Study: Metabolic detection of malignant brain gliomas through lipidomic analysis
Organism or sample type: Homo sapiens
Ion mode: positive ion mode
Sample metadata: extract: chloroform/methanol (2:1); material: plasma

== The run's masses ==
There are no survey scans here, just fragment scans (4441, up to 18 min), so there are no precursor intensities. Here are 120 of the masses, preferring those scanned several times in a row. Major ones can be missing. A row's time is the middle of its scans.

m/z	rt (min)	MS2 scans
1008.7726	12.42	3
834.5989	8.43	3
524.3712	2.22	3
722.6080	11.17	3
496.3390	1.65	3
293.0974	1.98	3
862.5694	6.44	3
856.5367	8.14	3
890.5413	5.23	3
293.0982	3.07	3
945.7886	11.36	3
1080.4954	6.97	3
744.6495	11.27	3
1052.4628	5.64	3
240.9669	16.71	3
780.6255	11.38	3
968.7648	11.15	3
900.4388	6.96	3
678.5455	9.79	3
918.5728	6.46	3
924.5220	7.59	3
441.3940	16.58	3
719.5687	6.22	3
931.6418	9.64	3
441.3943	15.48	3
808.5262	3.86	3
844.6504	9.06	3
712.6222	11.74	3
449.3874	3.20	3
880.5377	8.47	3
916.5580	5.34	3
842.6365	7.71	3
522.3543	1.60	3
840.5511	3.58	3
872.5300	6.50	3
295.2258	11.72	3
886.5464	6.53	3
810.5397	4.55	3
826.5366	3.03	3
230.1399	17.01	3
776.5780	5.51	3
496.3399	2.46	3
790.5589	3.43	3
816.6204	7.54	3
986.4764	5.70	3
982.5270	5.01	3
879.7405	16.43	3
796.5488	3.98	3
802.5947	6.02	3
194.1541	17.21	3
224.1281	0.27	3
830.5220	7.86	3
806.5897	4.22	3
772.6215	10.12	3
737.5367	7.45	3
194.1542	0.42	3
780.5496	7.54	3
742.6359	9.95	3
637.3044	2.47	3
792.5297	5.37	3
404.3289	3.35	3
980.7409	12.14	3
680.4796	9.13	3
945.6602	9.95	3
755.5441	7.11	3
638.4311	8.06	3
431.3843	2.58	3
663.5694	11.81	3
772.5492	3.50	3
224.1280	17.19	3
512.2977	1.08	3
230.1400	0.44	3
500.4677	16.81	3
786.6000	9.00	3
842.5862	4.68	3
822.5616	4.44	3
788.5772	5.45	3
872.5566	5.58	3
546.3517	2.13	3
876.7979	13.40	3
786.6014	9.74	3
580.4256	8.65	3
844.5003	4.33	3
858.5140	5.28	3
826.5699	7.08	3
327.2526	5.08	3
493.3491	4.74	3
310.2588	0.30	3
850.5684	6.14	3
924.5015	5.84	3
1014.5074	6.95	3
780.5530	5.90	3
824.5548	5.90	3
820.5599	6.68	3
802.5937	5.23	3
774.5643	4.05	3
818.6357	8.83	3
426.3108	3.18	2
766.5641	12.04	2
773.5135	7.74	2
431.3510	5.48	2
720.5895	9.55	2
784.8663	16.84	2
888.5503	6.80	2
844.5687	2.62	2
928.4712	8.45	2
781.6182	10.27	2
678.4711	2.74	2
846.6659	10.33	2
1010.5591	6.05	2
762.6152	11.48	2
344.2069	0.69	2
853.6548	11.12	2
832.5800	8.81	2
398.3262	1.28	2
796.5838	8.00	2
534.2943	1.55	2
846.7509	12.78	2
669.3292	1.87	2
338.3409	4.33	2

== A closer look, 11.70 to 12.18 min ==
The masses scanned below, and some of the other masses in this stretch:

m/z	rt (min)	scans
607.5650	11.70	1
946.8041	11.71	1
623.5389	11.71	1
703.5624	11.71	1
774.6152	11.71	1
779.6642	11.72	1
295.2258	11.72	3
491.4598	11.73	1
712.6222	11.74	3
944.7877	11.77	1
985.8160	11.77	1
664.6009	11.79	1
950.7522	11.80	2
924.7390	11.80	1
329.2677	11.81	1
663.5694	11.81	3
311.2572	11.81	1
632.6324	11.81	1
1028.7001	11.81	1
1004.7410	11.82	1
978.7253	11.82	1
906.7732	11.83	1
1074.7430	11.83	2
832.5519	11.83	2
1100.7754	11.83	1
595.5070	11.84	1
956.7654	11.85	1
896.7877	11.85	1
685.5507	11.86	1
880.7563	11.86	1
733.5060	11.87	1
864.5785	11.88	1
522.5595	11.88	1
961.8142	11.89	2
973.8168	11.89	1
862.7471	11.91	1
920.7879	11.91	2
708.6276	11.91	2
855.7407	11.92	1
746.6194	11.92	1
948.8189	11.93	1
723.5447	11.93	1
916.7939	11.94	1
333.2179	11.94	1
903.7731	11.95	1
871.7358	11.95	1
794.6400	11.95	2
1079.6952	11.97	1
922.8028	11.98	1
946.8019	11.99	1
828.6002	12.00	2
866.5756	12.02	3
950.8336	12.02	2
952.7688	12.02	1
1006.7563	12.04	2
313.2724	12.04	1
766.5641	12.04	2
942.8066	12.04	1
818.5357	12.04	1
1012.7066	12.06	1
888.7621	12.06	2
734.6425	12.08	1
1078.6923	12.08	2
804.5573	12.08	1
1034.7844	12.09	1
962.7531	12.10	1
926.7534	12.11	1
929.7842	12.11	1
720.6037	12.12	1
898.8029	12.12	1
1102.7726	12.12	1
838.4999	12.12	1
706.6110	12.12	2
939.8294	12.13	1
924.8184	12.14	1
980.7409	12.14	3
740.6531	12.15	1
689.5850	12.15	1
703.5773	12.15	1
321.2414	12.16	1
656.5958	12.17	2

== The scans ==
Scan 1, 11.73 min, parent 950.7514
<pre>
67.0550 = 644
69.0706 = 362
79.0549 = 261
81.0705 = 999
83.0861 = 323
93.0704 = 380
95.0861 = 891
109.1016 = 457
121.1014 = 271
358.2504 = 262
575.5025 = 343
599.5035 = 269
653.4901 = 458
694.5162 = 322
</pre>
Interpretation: Fragments with one fitting formula: 121.1014 C9H13+, 109.1016 C8H13+, 95.0861 C7H11+, 93.0704 C7H9+, 83.0861 C6H11+, 81.0705 C6H9+, 79.0549 C6H7+, 69.0706 C5H9+, 67.0550 C5H7+. Formula: undetermined. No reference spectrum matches.

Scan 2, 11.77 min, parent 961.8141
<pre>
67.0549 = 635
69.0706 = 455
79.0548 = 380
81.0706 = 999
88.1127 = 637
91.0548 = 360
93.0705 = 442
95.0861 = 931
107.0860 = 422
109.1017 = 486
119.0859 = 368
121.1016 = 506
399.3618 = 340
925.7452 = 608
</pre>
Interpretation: Ion formula probably C58H109N2O8+. This ion alone may not settle the call. Estimated probability 0.59.
Annotated peaks: 67.0549 C5H7+; 69.0706 C5H9+; 79.0548 C6H7+; 81.0706 C6H9+; 88.1127 C5H14N+; 91.0548 C7H7+; 93.0705 C7H9+; 95.0861 C7H11+; 107.0860 C8H11+; 109.1017 C8H13+; 119.0859 C9H11+; 121.1016 C9H13+

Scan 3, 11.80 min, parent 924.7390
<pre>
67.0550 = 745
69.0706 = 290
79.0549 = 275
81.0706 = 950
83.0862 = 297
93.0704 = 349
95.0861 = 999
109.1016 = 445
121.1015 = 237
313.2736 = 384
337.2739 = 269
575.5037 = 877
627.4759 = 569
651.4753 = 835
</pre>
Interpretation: Ion formula probably C56H100NaO8+.

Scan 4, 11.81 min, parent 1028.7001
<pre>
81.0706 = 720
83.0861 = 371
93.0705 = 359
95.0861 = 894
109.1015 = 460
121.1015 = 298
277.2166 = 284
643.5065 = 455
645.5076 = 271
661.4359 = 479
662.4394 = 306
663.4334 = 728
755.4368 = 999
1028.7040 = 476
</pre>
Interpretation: Fragments with one fitting formula: 121.1015 C9H13+, 109.1015 C8H13+, 95.0861 C7H11+, 93.0705 C7H9+, 83.0861 C6H11+, 81.0706 C6H9+. Formula: undetermined. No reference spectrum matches.

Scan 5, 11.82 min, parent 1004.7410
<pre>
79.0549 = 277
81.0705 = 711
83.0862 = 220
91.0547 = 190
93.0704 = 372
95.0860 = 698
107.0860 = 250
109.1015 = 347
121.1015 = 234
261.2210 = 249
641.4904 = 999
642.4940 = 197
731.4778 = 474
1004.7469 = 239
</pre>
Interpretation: Fragments with one fitting formula: 121.1015 C9H13+, 109.1015 C8H13+, 107.0860 C8H11+, 95.0860 C7H11+, 93.0704 C7H9+, 91.0547 C7H7+, 83.0862 C6H11+, 81.0705 C6H9+, 79.0549 C6H7+. Commonly read as 91.0547 (benzyl or tropylium), though other structures fit. Formula: undetermined. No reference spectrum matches.

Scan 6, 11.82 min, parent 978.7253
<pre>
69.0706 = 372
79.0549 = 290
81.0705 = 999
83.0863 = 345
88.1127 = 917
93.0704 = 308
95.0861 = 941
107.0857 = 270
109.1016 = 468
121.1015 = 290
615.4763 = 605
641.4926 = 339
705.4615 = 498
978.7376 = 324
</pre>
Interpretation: Fragments with one fitting formula: 121.1015 C9H13+, 109.1016 C8H13+, 107.0857 C8H11+, 95.0861 C7H11+, 93.0704 C7H9+, 88.1127 C5H14N+, 83.0863 C6H11+, 81.0705 C6H9+, 79.0549 C6H7+, 69.0706 C5H9+. Formula: undetermined. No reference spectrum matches.

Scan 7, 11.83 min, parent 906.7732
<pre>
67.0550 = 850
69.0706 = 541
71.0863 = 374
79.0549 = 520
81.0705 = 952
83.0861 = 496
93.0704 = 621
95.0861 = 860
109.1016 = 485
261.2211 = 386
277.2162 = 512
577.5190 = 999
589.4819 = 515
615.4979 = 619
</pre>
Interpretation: Ion formula probably C55H104NO8+.
Annotated peaks: 67.0550 C5H7+; 69.0706 C5H9+; 71.0863 C5H11+; 79.0549 C6H7+; 81.0705 C6H9+; 83.0861 C6H11+; 93.0704 C7H9+; 95.0861 C7H11+; 109.1016 C8H13+; 261.2211 C18H29O+; 277.2162 C18H29O2+; 577.5190 C37H69O4+; 589.4819 C37H65O5+

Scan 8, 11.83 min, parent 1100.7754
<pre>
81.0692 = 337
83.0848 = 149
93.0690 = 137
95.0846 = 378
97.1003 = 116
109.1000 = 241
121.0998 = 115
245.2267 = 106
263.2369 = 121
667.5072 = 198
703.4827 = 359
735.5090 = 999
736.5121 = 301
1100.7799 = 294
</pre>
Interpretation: Fragments with one fitting formula: 83.0848 C6H11+. Formula: undetermined. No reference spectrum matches.

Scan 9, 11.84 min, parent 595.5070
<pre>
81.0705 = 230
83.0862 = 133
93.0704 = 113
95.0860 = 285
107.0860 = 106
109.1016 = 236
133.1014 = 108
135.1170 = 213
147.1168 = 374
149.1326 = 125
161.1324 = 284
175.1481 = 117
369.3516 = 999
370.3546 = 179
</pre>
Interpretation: Ranked ion formulas (unconfirmed): C40H67O3+, score 0.67. The first would be C40H66O3 as [M+H]+. If C40H67O3+: fragment formulas: 369.3516 C27H45+, 175.1481 C13H19+, 161.1324 C12H17+, 149.1326 C11H17+, 147.1168 C11H15+, 135.1170 C10H15+, 133.1014 C10H13+, 109.1016 C8H13+, 107.0860 C8H11+, 95.0860 C7H11+, 93.0704 C7H9+, 83.0862 C6H11+, 81.0705 C6H9+. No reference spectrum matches.

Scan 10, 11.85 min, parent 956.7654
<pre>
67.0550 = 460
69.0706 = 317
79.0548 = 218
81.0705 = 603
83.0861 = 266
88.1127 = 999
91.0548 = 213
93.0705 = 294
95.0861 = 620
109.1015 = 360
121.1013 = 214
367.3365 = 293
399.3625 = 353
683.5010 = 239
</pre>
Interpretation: Fragments with one fitting formula: 121.1013 C9H13+, 109.1015 C8H13+, 95.0861 C7H11+, 93.0705 C7H9+, 91.0548 C7H7+, 88.1127 C5H14N+, 83.0861 C6H11+, 81.0705 C6H9+, 79.0548 C6H7+, 69.0706 C5H9+, 67.0550 C5H7+. Commonly read as 91.0548 (benzyl or tropylium), though other structures fit. Formula: undetermined. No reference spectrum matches.

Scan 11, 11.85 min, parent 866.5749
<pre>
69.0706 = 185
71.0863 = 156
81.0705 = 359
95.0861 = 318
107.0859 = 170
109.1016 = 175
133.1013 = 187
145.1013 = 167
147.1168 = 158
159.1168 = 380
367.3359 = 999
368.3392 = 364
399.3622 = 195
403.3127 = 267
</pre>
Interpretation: Fragments with one fitting formula: 159.1168 C12H15+, 147.1168 C11H15+, 145.1013 C11H13+, 133.1013 C10H13+, 109.1016 C8H13+, 107.0859 C8H11+, 95.0861 C7H11+, 81.0705 C6H9+, 71.0863 C5H11+, 69.0706 C5H9+. Formula: undetermined. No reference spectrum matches.

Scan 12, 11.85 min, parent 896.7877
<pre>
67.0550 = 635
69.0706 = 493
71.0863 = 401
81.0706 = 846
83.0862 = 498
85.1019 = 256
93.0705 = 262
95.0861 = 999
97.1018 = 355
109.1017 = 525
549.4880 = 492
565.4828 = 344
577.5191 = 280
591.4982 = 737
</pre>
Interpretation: Fragments with one fitting formula: 109.1017 C8H13+, 97.1018 C7H13+, 95.0861 C7H11+, 93.0705 C7H9+, 85.1019 C6H13+, 83.0862 C6H11+, 81.0706 C6H9+, 71.0863 C5H11+, 69.0706 C5H9+, 67.0550 C5H7+. Formula: undetermined. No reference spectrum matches.

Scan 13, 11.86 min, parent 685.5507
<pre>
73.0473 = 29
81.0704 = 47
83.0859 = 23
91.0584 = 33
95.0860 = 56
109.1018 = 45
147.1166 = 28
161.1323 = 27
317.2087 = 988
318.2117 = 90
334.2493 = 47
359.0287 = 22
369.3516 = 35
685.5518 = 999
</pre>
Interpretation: Ion C45H74NaO3+, likely [M+Na]+ of C45H74O3; structure open. Estimated probability 0.78. Likely class: Steroids and steroid derivatives.
Annotated peaks: 81.0704 C6H9+; 95.0860 C7H11+; 109.1018 C8H13+; 317.2087 C18H30NaO3+; 685.5518 C45H74NaO3+ precursor

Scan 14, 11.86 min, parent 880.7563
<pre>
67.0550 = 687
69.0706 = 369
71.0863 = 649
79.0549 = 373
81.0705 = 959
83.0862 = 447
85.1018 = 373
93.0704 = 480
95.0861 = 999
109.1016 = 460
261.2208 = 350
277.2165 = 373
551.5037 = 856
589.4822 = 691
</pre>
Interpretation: Ion formula probably C53H102NO8+.
Annotated peaks: 67.0550 C5H7+; 69.0706 C5H9+; 71.0863 C5H11+; 79.0549 C6H7+; 81.0705 C6H9+; 83.0862 C6H11+; 85.1018 C6H13+; 93.0704 C7H9+; 95.0861 C7H11+; 109.1016 C8H13+; 261.2208 C18H29O+; 277.2165 C18H29O2+; 551.5037 C35H67O4+

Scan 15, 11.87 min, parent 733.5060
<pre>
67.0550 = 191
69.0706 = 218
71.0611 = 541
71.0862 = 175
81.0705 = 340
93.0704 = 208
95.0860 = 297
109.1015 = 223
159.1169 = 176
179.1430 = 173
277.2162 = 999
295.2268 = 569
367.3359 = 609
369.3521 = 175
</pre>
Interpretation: Fragments with one fitting formula: 159.1169 C12H15+, 109.1015 C8H13+, 95.0860 C7H11+, 93.0704 C7H9+, 81.0705 C6H9+, 71.0862 C5H11+, 71.0611 C3H7N2+, 69.0706 C5H9+, 67.0550 C5H7+. Formula: undetermined. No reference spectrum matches.

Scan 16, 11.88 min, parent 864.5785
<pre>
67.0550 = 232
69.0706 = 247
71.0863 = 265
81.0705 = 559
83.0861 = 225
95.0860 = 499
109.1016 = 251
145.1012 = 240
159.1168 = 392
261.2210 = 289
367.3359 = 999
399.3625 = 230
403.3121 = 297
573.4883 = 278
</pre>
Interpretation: Fragments with one fitting formula: 159.1168 C12H15+, 145.1012 C11H13+, 109.1016 C8H13+, 95.0860 C7H11+, 83.0861 C6H11+, 81.0705 C6H9+, 71.0863 C5H11+, 69.0706 C5H9+, 67.0550 C5H7+. Formula: undetermined. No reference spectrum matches. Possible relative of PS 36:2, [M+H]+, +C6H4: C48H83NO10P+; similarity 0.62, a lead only.

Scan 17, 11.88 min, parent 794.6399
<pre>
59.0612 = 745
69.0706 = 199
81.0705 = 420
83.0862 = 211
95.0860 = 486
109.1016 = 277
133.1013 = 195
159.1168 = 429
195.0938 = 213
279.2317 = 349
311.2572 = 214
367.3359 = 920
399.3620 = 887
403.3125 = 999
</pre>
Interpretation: Fragments with one fitting formula: 159.1168 C12H15+, 133.1013 C10H13+, 109.1016 C8H13+, 95.0860 C7H11+, 83.0862 C6H11+, 81.0705 C6H9+, 69.0706 C5H9+, 59.0612 C2H7N2+. Formula: undetermined. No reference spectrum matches.

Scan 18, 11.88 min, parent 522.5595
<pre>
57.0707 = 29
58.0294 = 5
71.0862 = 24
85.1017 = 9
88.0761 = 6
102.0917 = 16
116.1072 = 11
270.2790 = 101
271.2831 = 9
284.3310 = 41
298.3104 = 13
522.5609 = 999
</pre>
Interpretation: Ion C35H72NO+, likely [M+H]+ of C35H71NO; structure open. Estimated probability 0.75.
Structure candidates for C35H71NO [M+H]+, most likely first: CCCCCCCCCCCCCCCCCCN(C)C(=O)CCCCCCCCCCCCCCC (in silico) (18%); N-octadecylheptadecanamide, CCCCCCCCCCCCCCCCCCNC(=O)CCCCCCCCCCCCCCCC (3%); not listed (79%)
Annotated peaks: 57.0707 C4H9+; 58.0294 C2H4NO+; 71.0862 C5H11+; 85.1017 C6H13+; 88.0761 C4H10NO+; 102.0917 C5H12NO+; 116.1072 C6H14NO+; 270.2790 C17H36NO+; 284.3310 C19H42N+; 298.3104 C19H40NO+; 522.5609 C35H72NO+ precursor

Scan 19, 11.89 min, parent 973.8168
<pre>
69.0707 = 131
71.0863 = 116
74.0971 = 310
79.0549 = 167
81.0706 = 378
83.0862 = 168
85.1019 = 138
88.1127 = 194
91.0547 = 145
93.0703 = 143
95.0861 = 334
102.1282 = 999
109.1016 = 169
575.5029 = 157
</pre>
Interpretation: Ion formula probably C59H109N2O8+. This ion alone may not settle the call. Estimated probability 0.64.
Annotated peaks: 69.0707 C5H9+; 71.0863 C5H11+; 74.0971 C4H12N+; 79.0549 C6H7+; 81.0706 C6H9+; 83.0862 C6H11+; 85.1019 C6H13+; 88.1127 C5H14N+; 91.0547 C7H7+; 93.0703 C7H9+; 95.0861 C7H11+; 102.1282 C6H16N+; 109.1016 C8H13+

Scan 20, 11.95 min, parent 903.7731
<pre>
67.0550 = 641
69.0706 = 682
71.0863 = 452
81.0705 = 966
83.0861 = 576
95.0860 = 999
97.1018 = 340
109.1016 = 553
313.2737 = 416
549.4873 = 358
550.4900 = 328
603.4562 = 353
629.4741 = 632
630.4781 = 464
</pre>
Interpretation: Ion formula C55H103N2O7+; adduct and structure open. This ion alone may not settle the call. Estimated probability 0.91.
Annotated peaks: 67.0550 C5H7+; 69.0706 C5H9+; 71.0863 C5H11+; 81.0705 C6H9+; 83.0861 C6H11+; 95.0860 C7H11+; 97.1018 C7H13+; 109.1016 C8H13+; 313.2737 C19H37O3+

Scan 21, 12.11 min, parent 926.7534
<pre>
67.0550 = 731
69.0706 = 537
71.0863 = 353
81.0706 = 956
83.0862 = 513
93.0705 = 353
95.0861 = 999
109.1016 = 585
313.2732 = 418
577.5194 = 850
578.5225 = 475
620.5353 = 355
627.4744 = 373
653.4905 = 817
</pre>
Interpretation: Fragments with one fitting formula: 109.1016 C8H13+, 95.0861 C7H11+, 93.0705 C7H9+, 83.0862 C6H11+, 81.0706 C6H9+, 71.0863 C5H11+, 69.0706 C5H9+, 67.0550 C5H7+. Formula: undetermined. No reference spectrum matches.

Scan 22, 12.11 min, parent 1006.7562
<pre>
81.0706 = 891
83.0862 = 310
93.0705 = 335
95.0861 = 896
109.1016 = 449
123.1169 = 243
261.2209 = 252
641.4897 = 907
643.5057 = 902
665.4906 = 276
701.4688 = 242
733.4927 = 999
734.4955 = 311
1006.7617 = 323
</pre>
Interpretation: Fragments with one fitting formula: 123.1169 C9H15+, 109.1016 C8H13+, 95.0861 C7H11+, 93.0705 C7H9+, 83.0862 C6H11+, 81.0706 C6H9+. Formula: undetermined. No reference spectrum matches.

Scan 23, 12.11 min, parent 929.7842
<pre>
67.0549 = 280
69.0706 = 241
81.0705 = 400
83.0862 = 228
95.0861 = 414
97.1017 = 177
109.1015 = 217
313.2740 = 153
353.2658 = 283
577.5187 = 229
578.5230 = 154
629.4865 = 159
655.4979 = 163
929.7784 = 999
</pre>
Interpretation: Fragments with one fitting formula: 109.1015 C8H13+, 97.1017 C7H13+, 95.0861 C7H11+, 83.0862 C6H11+, 81.0705 C6H9+, 69.0706 C5H9+, 67.0549 C5H7+. Formula: undetermined. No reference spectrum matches.

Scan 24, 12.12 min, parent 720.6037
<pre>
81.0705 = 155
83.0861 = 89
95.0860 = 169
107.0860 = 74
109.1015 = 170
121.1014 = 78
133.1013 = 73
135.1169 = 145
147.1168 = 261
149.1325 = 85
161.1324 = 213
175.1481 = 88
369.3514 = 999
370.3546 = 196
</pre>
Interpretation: Fragments with one fitting formula: 161.1324 C12H17+, 149.1325 C11H17+, 147.1168 C11H15+, 135.1169 C10H15+, 133.1013 C10H13+, 121.1014 C9H13+, 109.1015 C8H13+, 107.0860 C8H11+, 95.0860 C7H11+, 83.0861 C6H11+, 81.0705 C6H9+. Formula: undetermined. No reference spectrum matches.

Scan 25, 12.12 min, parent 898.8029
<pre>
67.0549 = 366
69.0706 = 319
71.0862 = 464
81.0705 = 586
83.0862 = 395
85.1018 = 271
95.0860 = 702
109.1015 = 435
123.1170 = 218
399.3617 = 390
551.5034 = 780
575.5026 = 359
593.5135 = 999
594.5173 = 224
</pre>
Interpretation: Fragments with one fitting formula: 123.1170 C9H15+, 109.1015 C8H13+, 95.0860 C7H11+, 85.1018 C6H13+, 83.0862 C6H11+, 81.0705 C6H9+, 71.0862 C5H11+, 69.0706 C5H9+, 67.0549 C5H7+. Formula: undetermined. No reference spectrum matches.

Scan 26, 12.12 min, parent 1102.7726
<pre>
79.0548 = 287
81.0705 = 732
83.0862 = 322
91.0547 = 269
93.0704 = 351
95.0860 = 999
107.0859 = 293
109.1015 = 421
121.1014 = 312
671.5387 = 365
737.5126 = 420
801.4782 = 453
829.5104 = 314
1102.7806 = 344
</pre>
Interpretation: Fragments with one fitting formula: 121.1014 C9H13+, 109.1015 C8H13+, 107.0859 C8H11+, 95.0860 C7H11+, 93.0704 C7H9+, 91.0547 C7H7+, 83.0862 C6H11+, 81.0705 C6H9+, 79.0548 C6H7+. Commonly read as 91.0547 (benzyl or tropylium), though other structures fit. Formula: undetermined. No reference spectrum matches.

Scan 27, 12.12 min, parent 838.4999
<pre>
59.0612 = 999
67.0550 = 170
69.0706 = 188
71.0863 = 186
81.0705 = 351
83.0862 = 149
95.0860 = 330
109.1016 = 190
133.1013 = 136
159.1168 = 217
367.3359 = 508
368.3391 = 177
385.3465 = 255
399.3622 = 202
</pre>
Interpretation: Fragments with one fitting formula: 159.1168 C12H15+, 133.1013 C10H13+, 109.1016 C8H13+, 95.0860 C7H11+, 83.0862 C6H11+, 81.0705 C6H9+, 71.0863 C5H11+, 69.0706 C5H9+, 67.0550 C5H7+, 59.0612 C2H7N2+. Formula: undetermined. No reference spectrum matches.

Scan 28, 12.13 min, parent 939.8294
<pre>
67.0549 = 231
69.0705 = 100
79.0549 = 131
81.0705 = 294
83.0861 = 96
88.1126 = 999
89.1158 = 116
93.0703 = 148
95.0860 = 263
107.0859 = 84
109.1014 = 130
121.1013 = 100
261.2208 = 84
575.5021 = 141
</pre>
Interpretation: Ion formula probably C56H111N2O8+. This ion alone may not settle the call. Estimated probability 0.61.
Annotated peaks: 67.0549 C5H7+; 69.0705 C5H9+; 79.0549 C6H7+; 81.0705 C6H9+; 83.0861 C6H11+; 88.1126 C5H14N+; 93.0703 C7H9+; 95.0860 C7H11+; 107.0859 C8H11+; 109.1014 C8H13+; 121.1013 C9H13+; 261.2208 C18H29O+; 575.5021 C32H67N2O6+

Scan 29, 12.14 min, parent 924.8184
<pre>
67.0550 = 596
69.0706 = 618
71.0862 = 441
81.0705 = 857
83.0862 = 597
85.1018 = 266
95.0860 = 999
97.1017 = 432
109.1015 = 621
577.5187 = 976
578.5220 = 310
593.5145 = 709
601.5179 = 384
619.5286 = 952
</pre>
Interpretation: Fragments with one fitting formula: 109.1015 C8H13+, 97.1017 C7H13+, 95.0860 C7H11+, 85.1018 C6H13+, 83.0862 C6H11+, 81.0705 C6H9+, 71.0862 C5H11+, 69.0706 C5H9+, 67.0550 C5H7+. Formula: undetermined. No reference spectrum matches.

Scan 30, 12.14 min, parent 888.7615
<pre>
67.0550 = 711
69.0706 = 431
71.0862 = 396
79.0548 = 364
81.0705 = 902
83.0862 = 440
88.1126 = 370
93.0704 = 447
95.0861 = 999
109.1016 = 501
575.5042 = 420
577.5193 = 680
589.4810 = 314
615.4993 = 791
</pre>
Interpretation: Ion formula probably C55H102NO7+. Estimated probability 0.69.
Annotated peaks: 67.0550 C5H7+; 69.0706 C5H9+; 71.0862 C5H11+; 79.0548 C6H7+; 81.0705 C6H9+; 83.0862 C6H11+; 93.0704 C7H9+; 95.0861 C7H11+; 109.1016 C8H13+; 575.5042 C37H67O4+; 577.5193 C37H69O4+; 589.4810 C37H65O5+; 615.4993 C39H67O5+

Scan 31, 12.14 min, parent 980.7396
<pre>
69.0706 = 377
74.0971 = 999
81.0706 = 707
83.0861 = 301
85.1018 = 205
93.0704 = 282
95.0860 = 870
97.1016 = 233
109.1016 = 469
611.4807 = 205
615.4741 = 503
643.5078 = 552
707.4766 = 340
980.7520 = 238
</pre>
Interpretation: Fragments with one fitting formula: 109.1016 C8H13+, 97.1016 C7H13+, 95.0860 C7H11+, 93.0704 C7H9+, 85.1018 C6H13+, 83.0861 C6H11+, 81.0706 C6H9+, 74.0971 C4H12N+, 69.0706 C5H9+. Formula: undetermined. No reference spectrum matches.

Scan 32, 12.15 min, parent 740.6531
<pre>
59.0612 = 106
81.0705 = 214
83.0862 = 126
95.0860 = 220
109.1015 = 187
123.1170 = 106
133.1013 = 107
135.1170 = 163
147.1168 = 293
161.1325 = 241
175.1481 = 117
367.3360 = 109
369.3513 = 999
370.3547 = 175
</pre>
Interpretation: Ion C48H86NO4+, likely [M+NH4]+ of C48H82O4; structure open. Estimated probability 0.71.
Annotated peaks: 81.0705 C6H9+; 83.0862 C6H11+; 95.0860 C7H11+; 109.1015 C8H13+; 123.1170 C9H15+; 133.1013 C10H13+; 135.1170 C10H15+; 147.1168 C11H15+; 161.1325 C12H17+; 175.1481 C13H19+; 367.3360 C27H43+; 369.3513 C27H45+

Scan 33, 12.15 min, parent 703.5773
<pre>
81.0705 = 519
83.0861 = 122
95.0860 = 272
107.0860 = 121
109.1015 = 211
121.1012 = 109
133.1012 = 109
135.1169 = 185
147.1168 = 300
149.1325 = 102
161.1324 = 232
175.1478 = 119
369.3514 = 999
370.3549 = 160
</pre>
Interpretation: Fragments with one fitting formula: 161.1324 C12H17+, 149.1325 C11H17+, 147.1168 C11H15+, 135.1169 C10H15+, 133.1012 C10H13+, 121.1012 C9H13+, 109.1015 C8H13+, 107.0860 C8H11+, 95.0860 C7H11+, 83.0861 C6H11+, 81.0705 C6H9+. Ranked ion formulas (unconfirmed): C46H75N2O3+, score 0.10. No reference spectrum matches.

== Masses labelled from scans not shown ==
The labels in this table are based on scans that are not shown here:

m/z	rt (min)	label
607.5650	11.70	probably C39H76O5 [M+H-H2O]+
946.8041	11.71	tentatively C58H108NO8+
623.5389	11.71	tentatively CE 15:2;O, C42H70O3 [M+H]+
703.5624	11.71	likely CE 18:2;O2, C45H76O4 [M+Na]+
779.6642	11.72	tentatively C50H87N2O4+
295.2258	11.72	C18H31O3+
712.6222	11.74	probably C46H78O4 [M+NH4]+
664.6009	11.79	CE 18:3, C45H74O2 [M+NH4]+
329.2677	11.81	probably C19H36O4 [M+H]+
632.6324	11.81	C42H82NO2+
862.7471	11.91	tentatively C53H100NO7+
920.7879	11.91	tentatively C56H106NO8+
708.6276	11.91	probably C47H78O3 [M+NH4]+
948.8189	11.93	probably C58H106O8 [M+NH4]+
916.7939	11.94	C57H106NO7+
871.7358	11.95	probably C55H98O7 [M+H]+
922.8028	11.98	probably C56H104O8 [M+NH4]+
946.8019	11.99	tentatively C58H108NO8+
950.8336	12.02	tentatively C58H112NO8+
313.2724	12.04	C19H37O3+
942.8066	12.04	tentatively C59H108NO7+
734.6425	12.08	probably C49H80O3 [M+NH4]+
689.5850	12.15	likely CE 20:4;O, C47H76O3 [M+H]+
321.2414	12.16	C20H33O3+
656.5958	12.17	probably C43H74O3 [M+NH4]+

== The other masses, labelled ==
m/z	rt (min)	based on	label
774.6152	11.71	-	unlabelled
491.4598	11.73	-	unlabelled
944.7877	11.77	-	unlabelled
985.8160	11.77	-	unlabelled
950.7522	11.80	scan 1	unlabelled
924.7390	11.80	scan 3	perhaps an isotope peak of C56H100NaO8+
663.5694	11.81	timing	probably [M+H]+ of the molecule that gives 685.5507 (C45H74O3)
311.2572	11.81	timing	probably [M+H-H2O]+ of the molecule that gives 329.2677 (C19H36O4)
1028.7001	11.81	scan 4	unlabelled
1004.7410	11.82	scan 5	unlabelled
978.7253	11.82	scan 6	unlabelled
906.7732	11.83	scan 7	tentatively C55H104NO8+
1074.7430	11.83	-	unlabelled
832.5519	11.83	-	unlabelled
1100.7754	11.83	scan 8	unlabelled
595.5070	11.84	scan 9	unlabelled
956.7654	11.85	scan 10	unlabelled
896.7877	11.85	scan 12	unlabelled
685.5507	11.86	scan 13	probably C45H74O3 [M+Na]+
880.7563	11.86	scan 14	tentatively C53H102NO8+
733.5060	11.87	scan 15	unlabelled
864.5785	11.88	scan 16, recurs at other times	unlabelled (perhaps background, or a peak's tail)
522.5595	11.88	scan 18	probably C35H71NO [M+H]+
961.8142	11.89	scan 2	tentatively C58H109N2O8+
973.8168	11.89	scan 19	tentatively C59H109N2O8+
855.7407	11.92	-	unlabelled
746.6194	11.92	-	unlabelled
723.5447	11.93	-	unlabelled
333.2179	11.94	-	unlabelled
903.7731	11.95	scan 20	probably C55H103N2O7+
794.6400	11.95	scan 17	unlabelled
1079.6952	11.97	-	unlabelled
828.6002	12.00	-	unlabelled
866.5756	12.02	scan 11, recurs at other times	unlabelled (perhaps background, or a peak's tail)
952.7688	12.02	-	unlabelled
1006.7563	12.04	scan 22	unlabelled
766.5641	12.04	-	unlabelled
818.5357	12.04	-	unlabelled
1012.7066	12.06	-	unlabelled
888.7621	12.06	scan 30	tentatively C55H102NO7+
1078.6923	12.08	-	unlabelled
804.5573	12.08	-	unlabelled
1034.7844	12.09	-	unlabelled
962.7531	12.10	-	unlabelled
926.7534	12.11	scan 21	unlabelled
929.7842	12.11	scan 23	unlabelled
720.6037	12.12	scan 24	unlabelled
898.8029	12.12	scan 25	unlabelled
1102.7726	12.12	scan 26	unlabelled
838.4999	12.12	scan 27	unlabelled
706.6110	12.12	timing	probably [M+NH4]+ of the molecule that gives 689.5850 (likely CE 20:4;O)
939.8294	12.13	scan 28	tentatively C56H111N2O8+
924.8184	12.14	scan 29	unlabelled
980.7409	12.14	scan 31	unlabelled
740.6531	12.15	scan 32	probably C48H82O4 [M+NH4]+
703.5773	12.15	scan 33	unlabelled

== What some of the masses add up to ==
- At 11.81 min, 2 masses probably come from one molecule, C19H36O4: 329.2677 [M+H]+ and 311.2572 [M+H-H2O]+.
- At 11.86 min, 2 masses probably come from one molecule, C45H74O3: 685.5507 [M+Na]+ and 663.5694 [M+H]+.
- At 12.15 min, 2 masses probably come from one molecule, likely CE 20:4;O (C47H76O3): 689.5850 [M+H]+ and 706.6110 [M+NH4]+.